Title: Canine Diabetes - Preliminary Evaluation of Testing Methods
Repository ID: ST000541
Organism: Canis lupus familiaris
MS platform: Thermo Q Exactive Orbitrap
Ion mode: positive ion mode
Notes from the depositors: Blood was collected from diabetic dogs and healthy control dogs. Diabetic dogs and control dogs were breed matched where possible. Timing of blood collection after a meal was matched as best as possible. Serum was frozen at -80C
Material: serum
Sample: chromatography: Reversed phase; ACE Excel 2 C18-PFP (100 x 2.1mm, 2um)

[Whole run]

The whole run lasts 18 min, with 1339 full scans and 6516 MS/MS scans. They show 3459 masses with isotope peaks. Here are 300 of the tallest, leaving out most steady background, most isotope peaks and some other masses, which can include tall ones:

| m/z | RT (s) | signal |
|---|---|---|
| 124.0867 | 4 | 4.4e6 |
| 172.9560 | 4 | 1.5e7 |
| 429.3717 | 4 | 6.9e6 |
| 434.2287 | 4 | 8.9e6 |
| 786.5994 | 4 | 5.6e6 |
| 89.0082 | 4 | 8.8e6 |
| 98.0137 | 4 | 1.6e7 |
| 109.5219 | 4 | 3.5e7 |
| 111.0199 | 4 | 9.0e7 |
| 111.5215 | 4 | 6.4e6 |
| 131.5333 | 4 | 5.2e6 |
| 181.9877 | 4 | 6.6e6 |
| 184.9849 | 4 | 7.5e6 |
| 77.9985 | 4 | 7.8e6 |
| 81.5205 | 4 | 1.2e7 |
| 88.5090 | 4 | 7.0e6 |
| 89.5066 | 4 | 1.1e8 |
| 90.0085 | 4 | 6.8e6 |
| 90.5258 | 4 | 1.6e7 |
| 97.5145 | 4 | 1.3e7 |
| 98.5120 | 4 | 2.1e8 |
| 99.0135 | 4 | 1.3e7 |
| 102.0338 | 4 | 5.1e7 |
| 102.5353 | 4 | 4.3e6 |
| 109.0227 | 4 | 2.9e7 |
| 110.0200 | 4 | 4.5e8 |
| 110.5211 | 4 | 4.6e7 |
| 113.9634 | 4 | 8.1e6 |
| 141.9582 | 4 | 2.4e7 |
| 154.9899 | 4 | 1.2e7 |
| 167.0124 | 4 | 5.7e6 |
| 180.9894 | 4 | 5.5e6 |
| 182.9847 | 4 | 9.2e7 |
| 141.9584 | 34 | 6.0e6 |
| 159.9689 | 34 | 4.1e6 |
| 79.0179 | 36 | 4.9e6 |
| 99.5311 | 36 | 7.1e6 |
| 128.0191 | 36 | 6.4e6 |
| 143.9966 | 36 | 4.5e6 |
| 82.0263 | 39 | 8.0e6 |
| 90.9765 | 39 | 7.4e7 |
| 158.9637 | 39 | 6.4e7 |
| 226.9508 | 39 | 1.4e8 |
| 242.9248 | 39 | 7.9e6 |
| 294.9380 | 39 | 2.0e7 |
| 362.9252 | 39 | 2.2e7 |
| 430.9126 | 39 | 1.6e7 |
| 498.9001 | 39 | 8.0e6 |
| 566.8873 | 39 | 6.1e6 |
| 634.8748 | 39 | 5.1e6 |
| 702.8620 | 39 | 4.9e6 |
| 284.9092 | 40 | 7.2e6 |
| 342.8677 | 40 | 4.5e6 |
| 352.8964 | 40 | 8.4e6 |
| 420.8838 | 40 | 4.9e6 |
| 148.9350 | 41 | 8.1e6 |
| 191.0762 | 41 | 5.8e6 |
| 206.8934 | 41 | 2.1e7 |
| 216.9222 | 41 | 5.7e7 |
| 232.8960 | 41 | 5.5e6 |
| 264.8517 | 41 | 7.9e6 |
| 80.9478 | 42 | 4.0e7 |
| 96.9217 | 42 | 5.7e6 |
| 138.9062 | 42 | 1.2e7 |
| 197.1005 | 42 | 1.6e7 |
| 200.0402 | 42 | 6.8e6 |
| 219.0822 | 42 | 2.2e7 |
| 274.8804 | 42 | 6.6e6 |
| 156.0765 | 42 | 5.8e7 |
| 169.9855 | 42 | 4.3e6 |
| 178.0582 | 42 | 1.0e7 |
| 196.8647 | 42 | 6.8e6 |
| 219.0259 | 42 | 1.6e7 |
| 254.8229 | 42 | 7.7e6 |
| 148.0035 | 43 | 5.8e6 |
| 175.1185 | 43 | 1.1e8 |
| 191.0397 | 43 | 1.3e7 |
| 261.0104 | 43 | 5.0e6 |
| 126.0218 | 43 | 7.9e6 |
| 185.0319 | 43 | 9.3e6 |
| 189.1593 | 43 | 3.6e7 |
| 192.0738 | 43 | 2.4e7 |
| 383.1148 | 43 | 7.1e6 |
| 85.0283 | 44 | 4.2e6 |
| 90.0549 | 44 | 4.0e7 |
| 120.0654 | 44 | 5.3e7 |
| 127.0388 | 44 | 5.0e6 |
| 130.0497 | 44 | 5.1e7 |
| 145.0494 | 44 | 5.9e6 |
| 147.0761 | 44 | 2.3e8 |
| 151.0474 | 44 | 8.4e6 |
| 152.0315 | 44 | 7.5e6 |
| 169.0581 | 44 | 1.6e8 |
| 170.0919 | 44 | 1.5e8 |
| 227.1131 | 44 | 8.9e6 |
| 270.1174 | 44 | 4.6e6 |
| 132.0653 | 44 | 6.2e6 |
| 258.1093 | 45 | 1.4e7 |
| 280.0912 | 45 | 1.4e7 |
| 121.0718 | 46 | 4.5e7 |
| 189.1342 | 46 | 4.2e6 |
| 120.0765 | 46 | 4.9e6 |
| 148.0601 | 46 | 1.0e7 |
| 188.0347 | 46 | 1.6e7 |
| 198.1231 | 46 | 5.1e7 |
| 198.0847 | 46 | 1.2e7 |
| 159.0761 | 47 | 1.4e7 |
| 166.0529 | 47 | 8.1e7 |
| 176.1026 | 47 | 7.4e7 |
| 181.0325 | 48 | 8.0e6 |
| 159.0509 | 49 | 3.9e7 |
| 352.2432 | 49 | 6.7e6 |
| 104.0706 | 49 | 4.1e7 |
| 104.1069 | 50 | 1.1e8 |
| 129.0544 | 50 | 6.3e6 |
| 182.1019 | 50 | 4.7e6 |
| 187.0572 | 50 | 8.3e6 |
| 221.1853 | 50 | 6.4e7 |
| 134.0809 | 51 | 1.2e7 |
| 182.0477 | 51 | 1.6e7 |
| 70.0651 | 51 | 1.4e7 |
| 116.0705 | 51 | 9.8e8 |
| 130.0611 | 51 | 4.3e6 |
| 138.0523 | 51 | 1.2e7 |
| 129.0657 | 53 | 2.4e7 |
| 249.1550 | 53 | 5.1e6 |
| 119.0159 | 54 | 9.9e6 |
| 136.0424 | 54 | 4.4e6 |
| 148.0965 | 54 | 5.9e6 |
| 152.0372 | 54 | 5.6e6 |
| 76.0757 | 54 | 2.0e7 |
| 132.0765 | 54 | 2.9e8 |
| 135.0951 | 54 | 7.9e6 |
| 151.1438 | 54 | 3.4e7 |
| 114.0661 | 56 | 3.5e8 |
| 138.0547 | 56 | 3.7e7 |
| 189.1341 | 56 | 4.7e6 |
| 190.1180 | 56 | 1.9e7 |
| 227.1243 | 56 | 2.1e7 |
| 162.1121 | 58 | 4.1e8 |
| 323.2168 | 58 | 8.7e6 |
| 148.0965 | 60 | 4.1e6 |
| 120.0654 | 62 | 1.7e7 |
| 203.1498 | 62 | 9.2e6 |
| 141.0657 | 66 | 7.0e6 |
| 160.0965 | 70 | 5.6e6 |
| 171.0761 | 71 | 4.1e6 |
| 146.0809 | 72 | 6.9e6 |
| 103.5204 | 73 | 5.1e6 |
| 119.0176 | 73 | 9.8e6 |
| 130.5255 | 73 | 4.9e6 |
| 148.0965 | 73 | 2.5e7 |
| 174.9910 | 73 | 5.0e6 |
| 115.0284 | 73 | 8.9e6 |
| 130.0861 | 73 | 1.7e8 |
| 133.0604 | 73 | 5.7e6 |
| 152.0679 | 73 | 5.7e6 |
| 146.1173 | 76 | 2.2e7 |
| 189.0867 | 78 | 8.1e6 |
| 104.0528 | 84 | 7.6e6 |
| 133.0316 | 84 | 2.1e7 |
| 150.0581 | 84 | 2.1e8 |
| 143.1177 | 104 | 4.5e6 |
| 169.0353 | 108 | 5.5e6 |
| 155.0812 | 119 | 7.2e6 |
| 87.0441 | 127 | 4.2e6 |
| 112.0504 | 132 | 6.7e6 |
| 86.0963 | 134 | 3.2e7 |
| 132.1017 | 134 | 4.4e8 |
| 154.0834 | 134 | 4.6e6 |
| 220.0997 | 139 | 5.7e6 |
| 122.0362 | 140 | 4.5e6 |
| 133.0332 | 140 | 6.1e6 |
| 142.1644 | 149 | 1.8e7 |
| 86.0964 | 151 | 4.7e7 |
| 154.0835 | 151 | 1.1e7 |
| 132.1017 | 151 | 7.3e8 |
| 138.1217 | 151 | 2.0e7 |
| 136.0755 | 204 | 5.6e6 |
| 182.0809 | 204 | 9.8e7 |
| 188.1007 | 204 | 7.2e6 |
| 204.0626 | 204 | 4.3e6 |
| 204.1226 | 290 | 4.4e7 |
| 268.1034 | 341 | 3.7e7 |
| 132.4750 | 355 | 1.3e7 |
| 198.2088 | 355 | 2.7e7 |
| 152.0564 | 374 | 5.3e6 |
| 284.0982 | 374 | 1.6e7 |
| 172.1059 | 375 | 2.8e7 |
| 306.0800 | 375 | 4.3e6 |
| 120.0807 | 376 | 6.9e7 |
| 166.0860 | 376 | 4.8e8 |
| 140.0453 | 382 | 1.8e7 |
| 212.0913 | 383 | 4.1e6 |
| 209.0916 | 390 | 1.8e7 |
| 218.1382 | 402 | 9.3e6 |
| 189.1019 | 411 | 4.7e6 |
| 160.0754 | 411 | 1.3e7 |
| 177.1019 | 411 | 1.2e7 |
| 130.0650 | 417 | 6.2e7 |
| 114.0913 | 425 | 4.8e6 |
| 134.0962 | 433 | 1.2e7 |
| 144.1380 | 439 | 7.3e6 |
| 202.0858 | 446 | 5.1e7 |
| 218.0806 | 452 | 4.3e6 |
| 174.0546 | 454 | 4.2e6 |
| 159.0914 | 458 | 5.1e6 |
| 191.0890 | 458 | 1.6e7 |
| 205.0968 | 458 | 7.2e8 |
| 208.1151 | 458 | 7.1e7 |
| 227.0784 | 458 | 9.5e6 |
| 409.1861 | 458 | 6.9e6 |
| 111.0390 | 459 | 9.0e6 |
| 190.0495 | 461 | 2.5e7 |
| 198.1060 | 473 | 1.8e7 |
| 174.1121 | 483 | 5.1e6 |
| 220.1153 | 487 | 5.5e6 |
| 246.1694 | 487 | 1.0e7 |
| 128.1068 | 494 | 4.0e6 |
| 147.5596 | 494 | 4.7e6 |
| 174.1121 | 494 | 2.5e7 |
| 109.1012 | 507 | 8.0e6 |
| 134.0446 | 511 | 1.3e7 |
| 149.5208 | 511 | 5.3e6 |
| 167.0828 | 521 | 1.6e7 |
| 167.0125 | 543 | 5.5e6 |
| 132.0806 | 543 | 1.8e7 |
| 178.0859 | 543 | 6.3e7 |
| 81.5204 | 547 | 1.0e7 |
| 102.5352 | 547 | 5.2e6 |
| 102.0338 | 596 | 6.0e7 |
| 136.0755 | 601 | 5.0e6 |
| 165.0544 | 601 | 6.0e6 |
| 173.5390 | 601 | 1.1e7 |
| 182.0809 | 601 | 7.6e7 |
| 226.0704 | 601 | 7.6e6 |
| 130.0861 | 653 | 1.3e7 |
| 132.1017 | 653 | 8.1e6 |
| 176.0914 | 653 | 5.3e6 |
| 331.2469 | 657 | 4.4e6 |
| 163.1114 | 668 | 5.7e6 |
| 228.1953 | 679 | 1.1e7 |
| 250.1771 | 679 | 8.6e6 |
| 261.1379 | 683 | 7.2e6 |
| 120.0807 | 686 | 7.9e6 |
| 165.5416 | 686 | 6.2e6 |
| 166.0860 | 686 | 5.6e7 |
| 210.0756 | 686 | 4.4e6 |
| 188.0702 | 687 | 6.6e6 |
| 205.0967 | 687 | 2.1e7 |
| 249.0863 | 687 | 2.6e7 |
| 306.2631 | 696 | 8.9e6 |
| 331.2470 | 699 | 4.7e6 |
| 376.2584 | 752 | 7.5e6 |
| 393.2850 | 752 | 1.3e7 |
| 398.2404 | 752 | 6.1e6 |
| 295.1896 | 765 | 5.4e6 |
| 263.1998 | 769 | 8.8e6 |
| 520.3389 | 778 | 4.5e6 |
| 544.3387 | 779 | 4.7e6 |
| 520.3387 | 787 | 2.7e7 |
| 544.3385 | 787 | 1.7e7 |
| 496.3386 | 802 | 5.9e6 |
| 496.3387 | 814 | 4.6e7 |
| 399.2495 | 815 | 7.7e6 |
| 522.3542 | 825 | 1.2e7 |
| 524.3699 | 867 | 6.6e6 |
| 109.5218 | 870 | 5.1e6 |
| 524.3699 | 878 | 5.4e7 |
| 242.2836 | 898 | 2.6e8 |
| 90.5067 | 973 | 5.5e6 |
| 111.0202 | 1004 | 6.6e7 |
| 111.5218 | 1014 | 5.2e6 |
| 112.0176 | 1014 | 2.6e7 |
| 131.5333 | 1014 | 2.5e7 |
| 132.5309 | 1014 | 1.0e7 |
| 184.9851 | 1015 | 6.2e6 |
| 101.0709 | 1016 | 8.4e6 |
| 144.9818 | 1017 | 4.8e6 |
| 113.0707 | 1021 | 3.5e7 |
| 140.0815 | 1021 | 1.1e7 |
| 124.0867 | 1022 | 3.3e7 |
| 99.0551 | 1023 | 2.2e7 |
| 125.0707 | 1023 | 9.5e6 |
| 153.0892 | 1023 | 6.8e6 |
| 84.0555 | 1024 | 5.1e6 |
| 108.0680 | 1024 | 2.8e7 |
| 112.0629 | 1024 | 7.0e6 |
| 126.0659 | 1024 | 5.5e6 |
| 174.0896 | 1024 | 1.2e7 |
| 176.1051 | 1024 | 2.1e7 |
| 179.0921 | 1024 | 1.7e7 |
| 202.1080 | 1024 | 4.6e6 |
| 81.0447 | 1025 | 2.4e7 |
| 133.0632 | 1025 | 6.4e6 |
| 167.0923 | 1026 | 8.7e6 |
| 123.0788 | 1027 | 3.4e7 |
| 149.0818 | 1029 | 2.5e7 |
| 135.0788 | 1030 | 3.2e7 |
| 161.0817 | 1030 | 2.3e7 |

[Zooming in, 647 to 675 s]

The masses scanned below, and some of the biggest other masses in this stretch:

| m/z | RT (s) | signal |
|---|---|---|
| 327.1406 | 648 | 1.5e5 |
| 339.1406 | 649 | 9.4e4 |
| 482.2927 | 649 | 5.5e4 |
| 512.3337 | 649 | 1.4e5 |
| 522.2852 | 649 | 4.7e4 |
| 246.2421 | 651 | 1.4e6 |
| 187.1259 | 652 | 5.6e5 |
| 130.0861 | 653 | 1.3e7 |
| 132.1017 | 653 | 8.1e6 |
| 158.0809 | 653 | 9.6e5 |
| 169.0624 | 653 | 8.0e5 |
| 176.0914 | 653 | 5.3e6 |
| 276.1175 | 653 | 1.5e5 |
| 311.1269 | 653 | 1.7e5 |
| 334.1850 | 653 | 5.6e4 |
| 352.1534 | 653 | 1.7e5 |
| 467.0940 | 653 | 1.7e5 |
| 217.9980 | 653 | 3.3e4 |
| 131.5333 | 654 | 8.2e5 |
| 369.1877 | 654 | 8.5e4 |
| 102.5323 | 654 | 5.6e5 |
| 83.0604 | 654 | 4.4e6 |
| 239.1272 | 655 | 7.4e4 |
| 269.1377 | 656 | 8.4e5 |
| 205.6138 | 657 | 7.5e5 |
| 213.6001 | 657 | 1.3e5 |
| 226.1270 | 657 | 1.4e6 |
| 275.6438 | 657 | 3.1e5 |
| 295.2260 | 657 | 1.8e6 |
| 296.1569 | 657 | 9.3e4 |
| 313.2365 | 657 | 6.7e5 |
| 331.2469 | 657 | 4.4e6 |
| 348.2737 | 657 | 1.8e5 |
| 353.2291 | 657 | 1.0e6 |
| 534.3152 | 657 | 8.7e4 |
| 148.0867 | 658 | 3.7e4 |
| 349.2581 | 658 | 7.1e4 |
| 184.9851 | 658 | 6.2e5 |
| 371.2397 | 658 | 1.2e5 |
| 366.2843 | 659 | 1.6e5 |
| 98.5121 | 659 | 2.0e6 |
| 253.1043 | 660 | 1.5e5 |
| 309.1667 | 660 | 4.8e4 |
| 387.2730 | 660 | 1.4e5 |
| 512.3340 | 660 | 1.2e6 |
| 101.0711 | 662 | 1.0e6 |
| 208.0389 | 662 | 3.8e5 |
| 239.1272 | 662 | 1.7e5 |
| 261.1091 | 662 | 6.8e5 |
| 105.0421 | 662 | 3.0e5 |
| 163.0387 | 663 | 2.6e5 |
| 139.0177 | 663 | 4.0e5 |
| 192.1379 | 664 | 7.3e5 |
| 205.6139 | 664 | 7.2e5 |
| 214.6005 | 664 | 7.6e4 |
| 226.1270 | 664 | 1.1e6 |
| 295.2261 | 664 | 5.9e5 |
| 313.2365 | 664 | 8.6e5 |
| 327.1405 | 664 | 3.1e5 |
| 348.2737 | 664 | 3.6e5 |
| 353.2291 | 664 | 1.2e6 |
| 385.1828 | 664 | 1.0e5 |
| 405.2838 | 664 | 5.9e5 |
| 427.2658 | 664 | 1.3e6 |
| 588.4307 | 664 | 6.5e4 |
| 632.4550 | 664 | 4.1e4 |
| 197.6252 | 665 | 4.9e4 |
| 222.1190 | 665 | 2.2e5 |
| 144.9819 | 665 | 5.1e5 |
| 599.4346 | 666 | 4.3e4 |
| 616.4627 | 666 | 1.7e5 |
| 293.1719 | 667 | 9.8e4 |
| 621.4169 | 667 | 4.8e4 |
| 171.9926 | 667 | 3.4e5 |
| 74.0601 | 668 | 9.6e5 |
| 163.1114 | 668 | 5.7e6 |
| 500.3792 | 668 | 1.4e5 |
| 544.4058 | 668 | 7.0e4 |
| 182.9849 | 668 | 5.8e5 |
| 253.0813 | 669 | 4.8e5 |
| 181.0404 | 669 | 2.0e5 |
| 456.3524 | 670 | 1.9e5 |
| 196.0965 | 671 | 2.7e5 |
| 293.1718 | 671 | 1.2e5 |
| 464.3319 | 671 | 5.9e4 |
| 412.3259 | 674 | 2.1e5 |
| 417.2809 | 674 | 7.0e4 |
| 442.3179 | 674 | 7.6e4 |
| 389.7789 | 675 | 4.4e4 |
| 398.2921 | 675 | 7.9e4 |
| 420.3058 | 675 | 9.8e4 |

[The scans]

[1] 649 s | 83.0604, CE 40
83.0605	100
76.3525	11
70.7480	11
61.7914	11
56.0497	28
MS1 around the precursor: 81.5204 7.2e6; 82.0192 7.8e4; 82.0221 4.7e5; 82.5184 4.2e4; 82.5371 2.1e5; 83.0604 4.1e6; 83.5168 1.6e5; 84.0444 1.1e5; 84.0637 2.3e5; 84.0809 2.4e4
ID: Ion formula C4H7N2+; adduct and structure open. A better scan would help confirm this.

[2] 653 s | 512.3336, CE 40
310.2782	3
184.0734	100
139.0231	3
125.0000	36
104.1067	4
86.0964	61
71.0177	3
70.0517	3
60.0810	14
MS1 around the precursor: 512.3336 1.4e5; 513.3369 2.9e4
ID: Ion C24H51NO8P+, likely [M+H]+ of C24H50NO8P; structure open. Confidence 0.84. Likely class: Glycerophospholipids.
Possible structures for C24H51NO8P [M]+ (probability):
0.05 CCCCCCCCCCCCCCCC(=O)OC(COO)COP(=O)(O)OCC[N+](C)(C)C
0.95 none of these
Peak formulas, by exact mass:
m/z 60.0810 C3H10N+
m/z 86.0964 C5H12N+
m/z 104.1067 C5H14NO+
m/z 125.0000 C2H6O4P+
m/z 184.0734 C5H15NO4P+

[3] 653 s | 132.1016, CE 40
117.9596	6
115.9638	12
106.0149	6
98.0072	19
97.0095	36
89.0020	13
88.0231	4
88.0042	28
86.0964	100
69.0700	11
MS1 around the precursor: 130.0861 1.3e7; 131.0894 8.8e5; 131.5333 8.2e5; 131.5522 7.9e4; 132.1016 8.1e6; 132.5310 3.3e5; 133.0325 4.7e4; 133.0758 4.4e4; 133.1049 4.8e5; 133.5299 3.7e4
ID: Ion C6H14NO2+, likely [M+H]+ of C6H13NO2; structure open. Confidence 0.99.
Possible structures for C6H13NO2 [M+H]+ (probability):
0.10 Leucine, CC(C)CC(N)C(=O)O
0.06 Isoleucine, CCC(C)C(N)C(=O)O
0.04 Norleucine, CCCCC(N)C(=O)O
0.80 none of these
Peak formulas, by exact mass:
m/z 69.0700 C5H9+ (CH5NO2 lost)
m/z 86.0964 C5H12N+ (CH2O2 lost)

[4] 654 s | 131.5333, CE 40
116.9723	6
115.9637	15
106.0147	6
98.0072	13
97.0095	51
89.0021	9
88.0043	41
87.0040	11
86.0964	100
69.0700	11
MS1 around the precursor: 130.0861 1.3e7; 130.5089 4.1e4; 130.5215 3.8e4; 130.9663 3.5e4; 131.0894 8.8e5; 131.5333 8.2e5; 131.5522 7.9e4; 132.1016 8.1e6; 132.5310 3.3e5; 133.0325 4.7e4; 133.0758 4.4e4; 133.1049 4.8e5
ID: Unknown. The spectrum may be mixed.

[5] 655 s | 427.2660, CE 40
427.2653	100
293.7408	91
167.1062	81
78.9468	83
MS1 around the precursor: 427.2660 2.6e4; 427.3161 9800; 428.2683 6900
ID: Ion formula C21H40NaO7+; adduct and structure open. This ion alone may not settle the call.

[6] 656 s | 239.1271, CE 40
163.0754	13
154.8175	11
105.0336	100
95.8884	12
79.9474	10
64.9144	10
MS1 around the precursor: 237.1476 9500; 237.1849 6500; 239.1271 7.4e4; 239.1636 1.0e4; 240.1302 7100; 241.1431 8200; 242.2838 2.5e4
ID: Tentative composition C13H19O4+. Confidence 0.71.
Peak formulas, by exact mass:
m/z 105.0336 C7H5O+ (C6H14O3 lost)
m/z 163.0754 C10H11O2+ (C3H8O2 lost)

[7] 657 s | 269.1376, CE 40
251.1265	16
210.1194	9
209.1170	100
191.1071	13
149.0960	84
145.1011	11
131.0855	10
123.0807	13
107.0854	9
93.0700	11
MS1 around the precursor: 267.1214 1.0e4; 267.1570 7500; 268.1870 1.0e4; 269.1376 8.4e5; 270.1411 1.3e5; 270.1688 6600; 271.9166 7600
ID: Ion formula C14H21O5+; adduct and structure open. Confidence 1.00.
Peak formulas, by exact mass:
m/z 93.0700 C7H9+ (C7H12O5 lost)
m/z 107.0854 C8H11+ (C6H10O5 lost)
m/z 123.0807 C8H11O+ (C6H10O4 lost)
m/z 131.0855 C10H11+ (C4H10O5 lost)
m/z 145.1011 C11H13+ (C3H8O5 lost)
m/z 149.0960 C10H13O+ (C4H8O4 lost)
m/z 191.1071 C12H15O2+ (C2H6O3 lost)
m/z 209.1170 C12H17O3+ (C2H4O2 lost)

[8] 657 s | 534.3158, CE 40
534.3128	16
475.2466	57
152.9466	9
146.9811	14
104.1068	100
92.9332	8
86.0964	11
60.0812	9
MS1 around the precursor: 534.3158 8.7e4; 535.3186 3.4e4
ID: Tentatively the lipid LPC 16:0;O (C24H50NO8P, [M+Na]+). Confidence 0.95.
Peak formulas, by exact mass:
m/z 60.0812 C3H10N+
m/z 86.0964 C5H12N+
m/z 104.1068 C5H14NO+
m/z 146.9811 C2H5NaO4P+
m/z 534.3128 precursor

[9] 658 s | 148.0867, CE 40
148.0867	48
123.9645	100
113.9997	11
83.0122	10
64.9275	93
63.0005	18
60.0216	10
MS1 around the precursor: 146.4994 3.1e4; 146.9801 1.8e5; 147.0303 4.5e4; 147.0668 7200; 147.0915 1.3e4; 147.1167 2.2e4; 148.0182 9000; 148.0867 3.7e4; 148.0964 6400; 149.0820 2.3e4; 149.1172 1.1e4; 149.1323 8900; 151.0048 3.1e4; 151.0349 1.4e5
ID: Likely inorganic or metal-containing ion. A better scan would help confirm this. Confidence 0.78.

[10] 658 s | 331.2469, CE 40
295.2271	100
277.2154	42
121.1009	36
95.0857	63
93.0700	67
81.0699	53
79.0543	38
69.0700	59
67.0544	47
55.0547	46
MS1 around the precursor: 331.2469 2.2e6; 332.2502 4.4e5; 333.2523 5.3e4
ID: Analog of FA 18:1;O2; mass difference +15.9949, +O. Formula C18H34O5, [M+H]+. The scaffold is a hypothesis.
Peak formulas, by exact mass:
m/z 55.0547 C4H7+
m/z 67.0544 C5H7+
m/z 69.0700 C5H9+
m/z 79.0543 C6H7+
m/z 81.0699 C6H9+
m/z 93.0700 C7H9+
m/z 95.0857 C7H11+
m/z 121.1009 C9H13+
m/z 277.2154 C18H29O2+ (3 H2O lost)
m/z 295.2271 C18H31O3+ (2 H2O lost)

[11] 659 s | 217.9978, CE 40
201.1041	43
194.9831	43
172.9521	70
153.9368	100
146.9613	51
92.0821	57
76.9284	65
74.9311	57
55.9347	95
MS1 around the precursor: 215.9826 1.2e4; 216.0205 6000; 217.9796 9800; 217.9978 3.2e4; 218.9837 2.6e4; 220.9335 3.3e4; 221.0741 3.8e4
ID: Likely inorganic or metal-containing ion. Confidence 0.80.

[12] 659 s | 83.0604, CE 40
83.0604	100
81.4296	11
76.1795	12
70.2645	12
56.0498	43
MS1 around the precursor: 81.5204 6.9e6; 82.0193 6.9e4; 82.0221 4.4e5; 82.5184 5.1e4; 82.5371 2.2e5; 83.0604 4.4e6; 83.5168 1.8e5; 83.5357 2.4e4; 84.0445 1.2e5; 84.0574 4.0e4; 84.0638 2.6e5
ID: Ion C4H7N2+, likely [M+H]+ of C4H6N2; structure open. A better scan would help confirm this. Confidence 0.90.
Possible structures for C4H6N2 [M+H]+ (probability):
0.34 Fomepizole, Cc1cn[nH]c1
0.06 4-methylimidazole, Cc1cnc[nH]1
0.60 none of these
Peak formulas, by exact mass:
m/z 56.0498 C3H6N+ (HCN lost)
m/z 83.0604 precursor

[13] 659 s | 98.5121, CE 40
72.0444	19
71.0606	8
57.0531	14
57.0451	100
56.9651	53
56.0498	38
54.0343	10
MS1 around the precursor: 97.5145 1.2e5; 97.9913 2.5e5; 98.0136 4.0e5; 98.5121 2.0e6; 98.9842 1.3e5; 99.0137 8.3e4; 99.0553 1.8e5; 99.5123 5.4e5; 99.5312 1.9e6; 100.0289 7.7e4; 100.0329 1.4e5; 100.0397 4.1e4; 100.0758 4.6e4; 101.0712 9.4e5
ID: No annotation.

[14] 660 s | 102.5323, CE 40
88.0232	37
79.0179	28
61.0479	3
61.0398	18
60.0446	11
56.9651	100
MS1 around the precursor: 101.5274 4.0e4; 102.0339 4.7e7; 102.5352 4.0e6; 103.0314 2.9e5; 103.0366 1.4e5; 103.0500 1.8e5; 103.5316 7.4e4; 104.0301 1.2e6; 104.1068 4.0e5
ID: Unknown. The spectrum may be mixed.

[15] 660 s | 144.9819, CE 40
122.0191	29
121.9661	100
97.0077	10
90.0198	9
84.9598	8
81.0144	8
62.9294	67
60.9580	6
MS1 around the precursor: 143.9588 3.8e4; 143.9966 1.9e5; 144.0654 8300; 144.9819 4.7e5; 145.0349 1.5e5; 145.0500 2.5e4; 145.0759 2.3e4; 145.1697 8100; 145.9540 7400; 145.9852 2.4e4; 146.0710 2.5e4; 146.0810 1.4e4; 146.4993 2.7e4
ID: Likely inorganic or metal-containing ion. Confidence 0.80.

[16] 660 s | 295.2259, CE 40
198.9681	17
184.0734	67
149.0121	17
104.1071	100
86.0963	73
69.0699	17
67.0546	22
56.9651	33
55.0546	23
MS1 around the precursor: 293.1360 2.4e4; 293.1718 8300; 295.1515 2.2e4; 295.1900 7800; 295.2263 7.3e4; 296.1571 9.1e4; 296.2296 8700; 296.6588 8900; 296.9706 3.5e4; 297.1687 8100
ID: Comes out with scan 10, whose fragments include this mass, so it may be a piece formed before the scan. Without that clue: Unassigned.

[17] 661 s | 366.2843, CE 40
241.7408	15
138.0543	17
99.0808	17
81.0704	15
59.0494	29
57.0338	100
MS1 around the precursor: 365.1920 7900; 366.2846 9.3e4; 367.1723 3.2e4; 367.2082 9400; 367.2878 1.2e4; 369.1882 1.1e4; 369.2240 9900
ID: Ion C18H40NO6+, likely [M+NH4]+ of C18H36O6; structure open. Confidence 0.95.
Possible structures for C18H36O6 [M+NH4]+ (probability):
0.36 C=CCOCC(C)OCC(C)OCC(C)OCC(C)OCC(C)O
0.12 C=CCOC(C)COC(C)COC(C)COC(C)COC(C)CO
0.06 CC1COC(C)COC(C)COC(C)COC(C)COC(C)CO1
0.46 none of these
Peak formulas, by exact mass:
m/z 57.0338 C3H5O+
m/z 59.0494 C3H7O+
m/z 81.0704 C6H9+
m/z 99.0808 C6H11O+

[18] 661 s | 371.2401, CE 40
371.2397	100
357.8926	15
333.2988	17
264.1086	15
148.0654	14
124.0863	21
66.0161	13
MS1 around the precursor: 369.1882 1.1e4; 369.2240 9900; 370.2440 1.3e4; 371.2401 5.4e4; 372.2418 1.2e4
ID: Appears at about the same time as scan 17, and together they fit one molecule, C18H36O6, as [M+NH4]+ there and [M+Na]+ here. So this ion is probably C18H36NaO6+.

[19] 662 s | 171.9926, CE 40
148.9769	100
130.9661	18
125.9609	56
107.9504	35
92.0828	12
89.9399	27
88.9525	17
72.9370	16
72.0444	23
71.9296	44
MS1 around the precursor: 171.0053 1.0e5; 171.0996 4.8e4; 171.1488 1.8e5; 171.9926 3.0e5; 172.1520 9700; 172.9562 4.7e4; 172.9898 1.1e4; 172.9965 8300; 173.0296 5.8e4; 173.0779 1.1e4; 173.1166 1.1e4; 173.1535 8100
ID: Likely inorganic or metal-containing ion. Confidence 0.80.

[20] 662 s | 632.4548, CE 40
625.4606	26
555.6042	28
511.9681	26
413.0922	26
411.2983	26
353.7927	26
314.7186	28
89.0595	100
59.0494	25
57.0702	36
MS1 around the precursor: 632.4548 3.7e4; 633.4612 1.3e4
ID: Ranked ion formulas (unconfirmed): C34H66NO7S+, score 0.24.

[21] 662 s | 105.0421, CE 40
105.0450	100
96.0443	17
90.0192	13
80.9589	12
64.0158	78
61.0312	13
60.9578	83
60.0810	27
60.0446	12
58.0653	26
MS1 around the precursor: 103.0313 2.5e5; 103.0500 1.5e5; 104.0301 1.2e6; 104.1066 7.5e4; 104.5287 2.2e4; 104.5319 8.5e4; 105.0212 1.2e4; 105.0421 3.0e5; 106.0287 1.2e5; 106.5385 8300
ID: Not annotated.

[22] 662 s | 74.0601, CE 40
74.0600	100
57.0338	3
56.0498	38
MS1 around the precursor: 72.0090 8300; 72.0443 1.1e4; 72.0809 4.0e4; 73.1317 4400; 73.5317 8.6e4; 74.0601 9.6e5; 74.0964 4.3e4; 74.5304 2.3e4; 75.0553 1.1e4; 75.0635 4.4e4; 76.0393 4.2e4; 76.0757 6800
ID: Tentatively Aminoacetone, CC(=O)CN (C3H7NO, [M+H]+). Confidence 0.52.
Possible structures for C3H7NO [M+H]+ (probability):
0.52 Aminoacetone, CC(=O)CN
0.48 none of these
Peak formulas, by exact mass:
m/z 56.0498 C3H6N+ (H2O lost)
m/z 57.0338 C3H5O+ (NH3 lost)
m/z 74.0600 precursor

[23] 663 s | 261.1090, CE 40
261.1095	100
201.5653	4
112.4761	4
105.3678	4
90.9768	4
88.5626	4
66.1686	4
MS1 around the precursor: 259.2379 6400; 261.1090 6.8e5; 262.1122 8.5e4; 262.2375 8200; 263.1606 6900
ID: Ion formula C13H18NaO4+; adduct and structure open. This ion alone may not settle the call.

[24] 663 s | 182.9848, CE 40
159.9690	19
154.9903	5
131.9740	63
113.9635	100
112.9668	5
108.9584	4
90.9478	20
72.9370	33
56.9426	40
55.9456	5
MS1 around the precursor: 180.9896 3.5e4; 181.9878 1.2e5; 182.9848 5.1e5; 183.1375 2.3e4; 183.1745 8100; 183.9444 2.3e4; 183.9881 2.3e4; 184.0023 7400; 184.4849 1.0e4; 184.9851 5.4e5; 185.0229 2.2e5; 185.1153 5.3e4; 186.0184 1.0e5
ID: Likely inorganic or metal-containing ion. Confidence 0.80.

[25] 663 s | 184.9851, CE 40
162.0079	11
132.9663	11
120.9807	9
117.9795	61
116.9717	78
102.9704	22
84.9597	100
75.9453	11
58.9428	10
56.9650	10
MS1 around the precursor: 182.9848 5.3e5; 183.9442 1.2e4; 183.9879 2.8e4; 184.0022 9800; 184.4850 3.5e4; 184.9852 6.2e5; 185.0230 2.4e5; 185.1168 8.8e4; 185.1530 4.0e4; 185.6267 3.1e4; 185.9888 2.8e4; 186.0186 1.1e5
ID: Likely inorganic or metal-containing ion. Confidence 0.80.

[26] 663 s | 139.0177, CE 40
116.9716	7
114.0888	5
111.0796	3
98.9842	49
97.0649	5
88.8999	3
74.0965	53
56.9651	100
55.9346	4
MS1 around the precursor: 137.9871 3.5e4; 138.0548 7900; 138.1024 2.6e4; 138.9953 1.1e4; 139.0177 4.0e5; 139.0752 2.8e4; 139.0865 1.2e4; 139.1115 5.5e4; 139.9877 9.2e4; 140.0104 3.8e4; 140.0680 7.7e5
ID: Likely inorganic or metal-containing ion. Confidence 0.80.

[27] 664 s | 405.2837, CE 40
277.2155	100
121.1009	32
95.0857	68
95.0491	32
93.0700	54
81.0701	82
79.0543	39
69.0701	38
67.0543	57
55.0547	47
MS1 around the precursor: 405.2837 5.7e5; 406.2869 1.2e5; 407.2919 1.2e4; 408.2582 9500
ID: Ion C21H41O7+, likely [M+H]+ of C21H40O7; structure open. Confidence 0.98.
Peak formulas, by exact mass:
m/z 55.0547 C4H7+
m/z 67.0543 C5H7+
m/z 69.0701 C5H9+
m/z 79.0543 C6H7+
m/z 81.0701 C6H9+
m/z 93.0700 C7H9+
m/z 95.0491 C6H7O+
m/z 95.0857 C7H11+
m/z 121.1009 C9H13+
m/z 277.2155 C18H29O2+

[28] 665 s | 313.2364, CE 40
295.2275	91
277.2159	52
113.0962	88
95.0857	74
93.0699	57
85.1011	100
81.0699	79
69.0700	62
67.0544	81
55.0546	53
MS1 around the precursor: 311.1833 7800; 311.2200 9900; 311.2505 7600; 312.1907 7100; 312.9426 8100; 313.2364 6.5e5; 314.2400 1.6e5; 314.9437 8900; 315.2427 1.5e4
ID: Level 3: related to the [M+H-H2O]+ ion of 8-hydroxy-8-(3-octyloxiran-2-yl)octanoic acid, CCCCCCCCC1OC1C(O)CCCCCCC(=O)O, with +O (+15.9949 Da). Ion formula C18H33O4+. Treat the relationship as a lead only.
Peak formulas, by exact mass:
m/z 55.0546 C4H7+
m/z 67.0544 C5H7+
m/z 69.0700 C5H9+
m/z 81.0699 C6H9+
m/z 85.1011 C6H13+
m/z 93.0699 C7H9+
m/z 95.0857 C7H11+
m/z 113.0962 C7H13O+
m/z 277.2159 C18H29O2+ (2 H2O lost)
m/z 295.2275 C18H31O3+ (H2O lost)

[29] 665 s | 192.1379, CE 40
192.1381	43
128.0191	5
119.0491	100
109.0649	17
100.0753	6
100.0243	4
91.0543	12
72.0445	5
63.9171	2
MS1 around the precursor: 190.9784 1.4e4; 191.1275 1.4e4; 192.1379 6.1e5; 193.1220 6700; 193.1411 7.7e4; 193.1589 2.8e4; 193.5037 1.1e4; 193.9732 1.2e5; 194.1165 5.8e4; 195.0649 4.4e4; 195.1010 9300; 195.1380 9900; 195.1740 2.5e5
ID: Ion formula C12H18NO+; adduct and structure open. Confidence 1.00. Likely class: Benzene and substituted derivatives.
Peak formulas, by exact mass:
m/z 72.0445 C3H6NO+ (C9H12 lost)
m/z 91.0543 C7H7+ (C5H11NO lost)
m/z 100.0753 C5H10NO+ (C7H8 lost)
m/z 109.0649 C7H9O+ (C5H9N lost)
m/z 119.0491 C8H7O+ (C4H11N lost)
m/z 192.1381 precursor

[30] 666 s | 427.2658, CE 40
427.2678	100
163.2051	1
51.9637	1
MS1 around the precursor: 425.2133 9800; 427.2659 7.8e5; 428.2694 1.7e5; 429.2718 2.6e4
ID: Elutes with scan 27, and together they fit one molecule, C21H40O7, as [M+H]+ there and [M+Na]+ here. The ion is then C21H40NaO7+.

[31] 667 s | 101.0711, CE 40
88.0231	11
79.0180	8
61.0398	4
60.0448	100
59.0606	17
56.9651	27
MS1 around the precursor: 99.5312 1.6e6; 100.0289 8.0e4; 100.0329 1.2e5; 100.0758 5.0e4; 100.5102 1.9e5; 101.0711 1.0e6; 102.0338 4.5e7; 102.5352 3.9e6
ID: Tentative composition C4H9N2O+. Confidence 0.88.
Peak formulas, by exact mass:
m/z 59.0606 C2H7N2+ (C2H2O lost)
m/z 60.0448 C2H6NO+ (C2H3N lost)

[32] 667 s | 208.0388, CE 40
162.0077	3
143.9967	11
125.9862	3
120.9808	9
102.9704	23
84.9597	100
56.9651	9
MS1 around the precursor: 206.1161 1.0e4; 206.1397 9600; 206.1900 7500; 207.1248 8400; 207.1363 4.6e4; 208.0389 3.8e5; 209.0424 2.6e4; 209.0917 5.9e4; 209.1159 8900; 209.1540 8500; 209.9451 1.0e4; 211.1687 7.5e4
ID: Likely inorganic or metal-containing ion. Confidence 0.80.

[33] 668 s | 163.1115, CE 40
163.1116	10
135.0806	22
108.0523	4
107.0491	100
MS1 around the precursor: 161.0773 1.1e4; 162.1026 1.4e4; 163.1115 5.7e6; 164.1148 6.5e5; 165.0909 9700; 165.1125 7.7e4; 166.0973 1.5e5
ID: Ion formula C11H15O+; adduct and structure open. Confidence 1.00.
Peak formulas, by exact mass:
m/z 107.0491 C7H7O+ (C4H8 lost)
m/z 135.0806 C9H11O+ (C2H4 lost)
m/z 163.1116 precursor

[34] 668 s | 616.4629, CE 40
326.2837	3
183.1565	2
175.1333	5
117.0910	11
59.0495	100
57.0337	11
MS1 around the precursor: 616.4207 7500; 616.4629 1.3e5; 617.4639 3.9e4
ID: [M+NH4]+ of C30H62O11, probably PPG (10), CC(O)COC(C)COC(C)COC(C)COC(C)COC(C)COC(C)COC(C)COC(C)COC(C)CO. Confidence 0.81. Likely class: Organooxygen compounds.
Possible structures for C30H62O11 [M+NH4]+ (probability):
0.81 PPG (10), CC(O)COC(C)COC(C)COC(C)COC(C)COC(C)COC(C)COC(C)COC(C)COC(C)CO
0.06 CC(O)COC(C)COC(C)COC(C)COC(C)COCC(C)OCC(C)OCC(C)OCC(C)OCC(C)O
0.13 none of these
Peak formulas, by exact mass:
m/z 57.0337 C3H5O+
m/z 59.0495 C3H7O+
m/z 117.0910 C6H13O2+
m/z 175.1333 C9H19O3+

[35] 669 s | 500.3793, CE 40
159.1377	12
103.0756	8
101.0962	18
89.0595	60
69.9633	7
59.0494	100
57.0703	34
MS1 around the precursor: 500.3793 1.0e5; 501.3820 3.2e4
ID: Unknown.

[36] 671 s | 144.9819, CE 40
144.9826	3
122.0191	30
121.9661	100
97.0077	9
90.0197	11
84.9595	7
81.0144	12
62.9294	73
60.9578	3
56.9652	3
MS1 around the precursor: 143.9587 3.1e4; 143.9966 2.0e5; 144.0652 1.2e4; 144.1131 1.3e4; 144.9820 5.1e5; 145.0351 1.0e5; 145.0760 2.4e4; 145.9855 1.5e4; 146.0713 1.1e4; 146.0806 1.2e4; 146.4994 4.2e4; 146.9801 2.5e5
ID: Likely inorganic or metal-containing ion. Confidence 0.80.

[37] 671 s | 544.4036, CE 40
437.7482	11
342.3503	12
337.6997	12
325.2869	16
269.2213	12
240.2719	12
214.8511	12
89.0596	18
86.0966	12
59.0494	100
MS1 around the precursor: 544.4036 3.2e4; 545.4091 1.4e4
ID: Not annotated.

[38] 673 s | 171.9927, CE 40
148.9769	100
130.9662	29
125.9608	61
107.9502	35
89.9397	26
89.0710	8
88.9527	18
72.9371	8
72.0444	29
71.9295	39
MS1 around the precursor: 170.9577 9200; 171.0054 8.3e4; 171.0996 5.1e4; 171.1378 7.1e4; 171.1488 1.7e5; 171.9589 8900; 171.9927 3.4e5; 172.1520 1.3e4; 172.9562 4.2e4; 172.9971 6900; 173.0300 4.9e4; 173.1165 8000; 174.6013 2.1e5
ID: Likely inorganic or metal-containing ion. Confidence 0.80.

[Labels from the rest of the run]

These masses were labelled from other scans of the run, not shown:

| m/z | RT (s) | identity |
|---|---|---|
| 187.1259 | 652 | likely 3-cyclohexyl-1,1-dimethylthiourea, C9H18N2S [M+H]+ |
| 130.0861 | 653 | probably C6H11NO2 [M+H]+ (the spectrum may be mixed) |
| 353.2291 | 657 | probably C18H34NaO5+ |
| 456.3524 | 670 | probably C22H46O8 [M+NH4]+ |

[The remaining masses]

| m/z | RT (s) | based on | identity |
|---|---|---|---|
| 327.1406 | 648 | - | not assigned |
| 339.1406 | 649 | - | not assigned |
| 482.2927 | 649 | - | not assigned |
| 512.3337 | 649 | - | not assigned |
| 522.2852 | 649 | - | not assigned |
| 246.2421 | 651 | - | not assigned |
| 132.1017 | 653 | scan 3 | probably C6H13NO2 [M+H]+ |
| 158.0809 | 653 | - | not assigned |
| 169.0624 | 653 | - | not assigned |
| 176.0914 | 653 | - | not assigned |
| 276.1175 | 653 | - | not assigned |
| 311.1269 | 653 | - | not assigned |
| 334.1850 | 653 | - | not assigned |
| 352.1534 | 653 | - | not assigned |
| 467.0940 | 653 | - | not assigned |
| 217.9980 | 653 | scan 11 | probably an inorganic or metal-containing ion |
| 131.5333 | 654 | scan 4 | not assigned |
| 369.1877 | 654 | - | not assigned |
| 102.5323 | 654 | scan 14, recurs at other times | not assigned (perhaps background, or a peak's tail) |
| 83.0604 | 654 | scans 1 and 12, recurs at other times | probably C4H6N2 [M+H]+ (perhaps background, or a peak's tail) |
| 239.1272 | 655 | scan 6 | tentatively C13H19O4+ |
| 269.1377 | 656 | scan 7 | C14H21O5+ |
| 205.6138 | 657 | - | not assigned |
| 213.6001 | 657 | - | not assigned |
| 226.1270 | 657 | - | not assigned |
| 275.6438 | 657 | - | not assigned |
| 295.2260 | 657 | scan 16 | not assigned |
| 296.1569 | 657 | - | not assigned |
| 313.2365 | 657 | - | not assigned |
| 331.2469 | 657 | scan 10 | probably C18H34O5 [M+H]+ |
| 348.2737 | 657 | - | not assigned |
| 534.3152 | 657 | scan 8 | tentatively LPC 16:0;O, C24H50NO8P [M+Na]+ |
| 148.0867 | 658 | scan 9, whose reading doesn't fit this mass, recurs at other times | not assigned (perhaps background, or a peak's tail) |
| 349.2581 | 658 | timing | probably [M+H]+ of the molecule that gives 366.2843 (C18H36O6) |
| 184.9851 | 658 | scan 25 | probably an inorganic or metal-containing ion |
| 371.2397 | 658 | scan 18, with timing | probably [M+Na]+ of the molecule that gives 366.2843 (C18H36O6) |
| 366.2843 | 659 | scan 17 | probably C18H36O6 [M+NH4]+ |
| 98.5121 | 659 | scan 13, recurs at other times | not assigned (perhaps background, or a peak's tail) |
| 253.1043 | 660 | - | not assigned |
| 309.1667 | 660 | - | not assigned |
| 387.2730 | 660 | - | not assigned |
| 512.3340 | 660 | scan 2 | probably C24H50NO8P [M+H]+ |
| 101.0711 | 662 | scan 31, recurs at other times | tentatively C4H9N2O+ (perhaps background, or a peak's tail) |
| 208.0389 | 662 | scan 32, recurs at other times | probably an inorganic or metal-containing ion (perhaps background, or a peak's tail) |
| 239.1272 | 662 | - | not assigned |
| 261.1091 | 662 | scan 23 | probably C13H18NaO4+ |
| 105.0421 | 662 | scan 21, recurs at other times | not assigned (perhaps background, or a peak's tail) |
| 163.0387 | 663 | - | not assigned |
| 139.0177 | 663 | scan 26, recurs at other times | probably an inorganic or metal-containing ion (perhaps background, or a peak's tail) |
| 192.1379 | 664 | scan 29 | C12H18NO+ |
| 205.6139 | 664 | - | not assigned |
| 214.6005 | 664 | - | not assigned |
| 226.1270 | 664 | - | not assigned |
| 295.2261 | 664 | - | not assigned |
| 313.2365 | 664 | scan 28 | C18H33O4+ |
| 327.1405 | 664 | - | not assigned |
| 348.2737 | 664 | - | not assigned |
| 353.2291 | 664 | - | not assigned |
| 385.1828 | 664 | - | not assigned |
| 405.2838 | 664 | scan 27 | probably C21H40O7 [M+H]+ |
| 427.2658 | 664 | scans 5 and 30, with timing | probably [M+Na]+ of the molecule that gives 405.2838 (C21H40O7) |
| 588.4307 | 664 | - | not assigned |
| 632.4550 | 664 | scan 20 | not assigned |
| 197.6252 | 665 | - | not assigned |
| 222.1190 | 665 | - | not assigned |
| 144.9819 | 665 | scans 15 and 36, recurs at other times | probably an inorganic or metal-containing ion (perhaps background, or a peak's tail) |
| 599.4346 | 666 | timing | probably [M+H]+ of the molecule that gives 616.4627 (likely PPG (10)), usually a lab contaminant |
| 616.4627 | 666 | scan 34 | likely PPG (10), C30H62O11 [M+NH4]+, usually a lab contaminant |
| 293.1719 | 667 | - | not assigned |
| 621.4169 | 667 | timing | probably [M+Na]+ of the molecule that gives 616.4627 (likely PPG (10)), usually a lab contaminant |
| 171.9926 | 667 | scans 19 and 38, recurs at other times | probably an inorganic or metal-containing ion (perhaps background, or a peak's tail) |
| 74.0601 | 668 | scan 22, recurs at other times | tentatively Aminoacetone, C3H7NO [M+H]+ (perhaps background, or a peak's tail) |
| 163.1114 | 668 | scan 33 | C11H15O+ |
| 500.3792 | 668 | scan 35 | not assigned |
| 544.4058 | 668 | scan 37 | not assigned |
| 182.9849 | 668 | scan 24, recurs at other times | probably an inorganic or metal-containing ion (perhaps background, or a peak's tail) |
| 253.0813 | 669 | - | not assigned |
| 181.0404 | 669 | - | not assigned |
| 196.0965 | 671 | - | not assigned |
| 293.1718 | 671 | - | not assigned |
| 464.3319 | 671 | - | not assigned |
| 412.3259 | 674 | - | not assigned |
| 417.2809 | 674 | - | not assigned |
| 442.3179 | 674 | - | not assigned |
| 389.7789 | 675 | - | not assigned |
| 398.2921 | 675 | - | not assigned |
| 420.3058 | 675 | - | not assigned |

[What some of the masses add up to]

- At 659 s, 3 masses probably come from one molecule, C18H36O6: 366.2843 [M+NH4]+, 349.2581 [M+H]+ and 371.2397 [M+Na]+.
- At 664 s, 2 masses probably come from one molecule, C21H40O7: 405.2838 [M+H]+ and 427.2658 [M+Na]+.
- At 666 s, 3 masses probably come from one molecule, likely PPG (10) (C30H62O11), usually a lab contaminant: 616.4627 [M+NH4]+, 599.4346 [M+H]+ and 621.4169 [M+Na]+.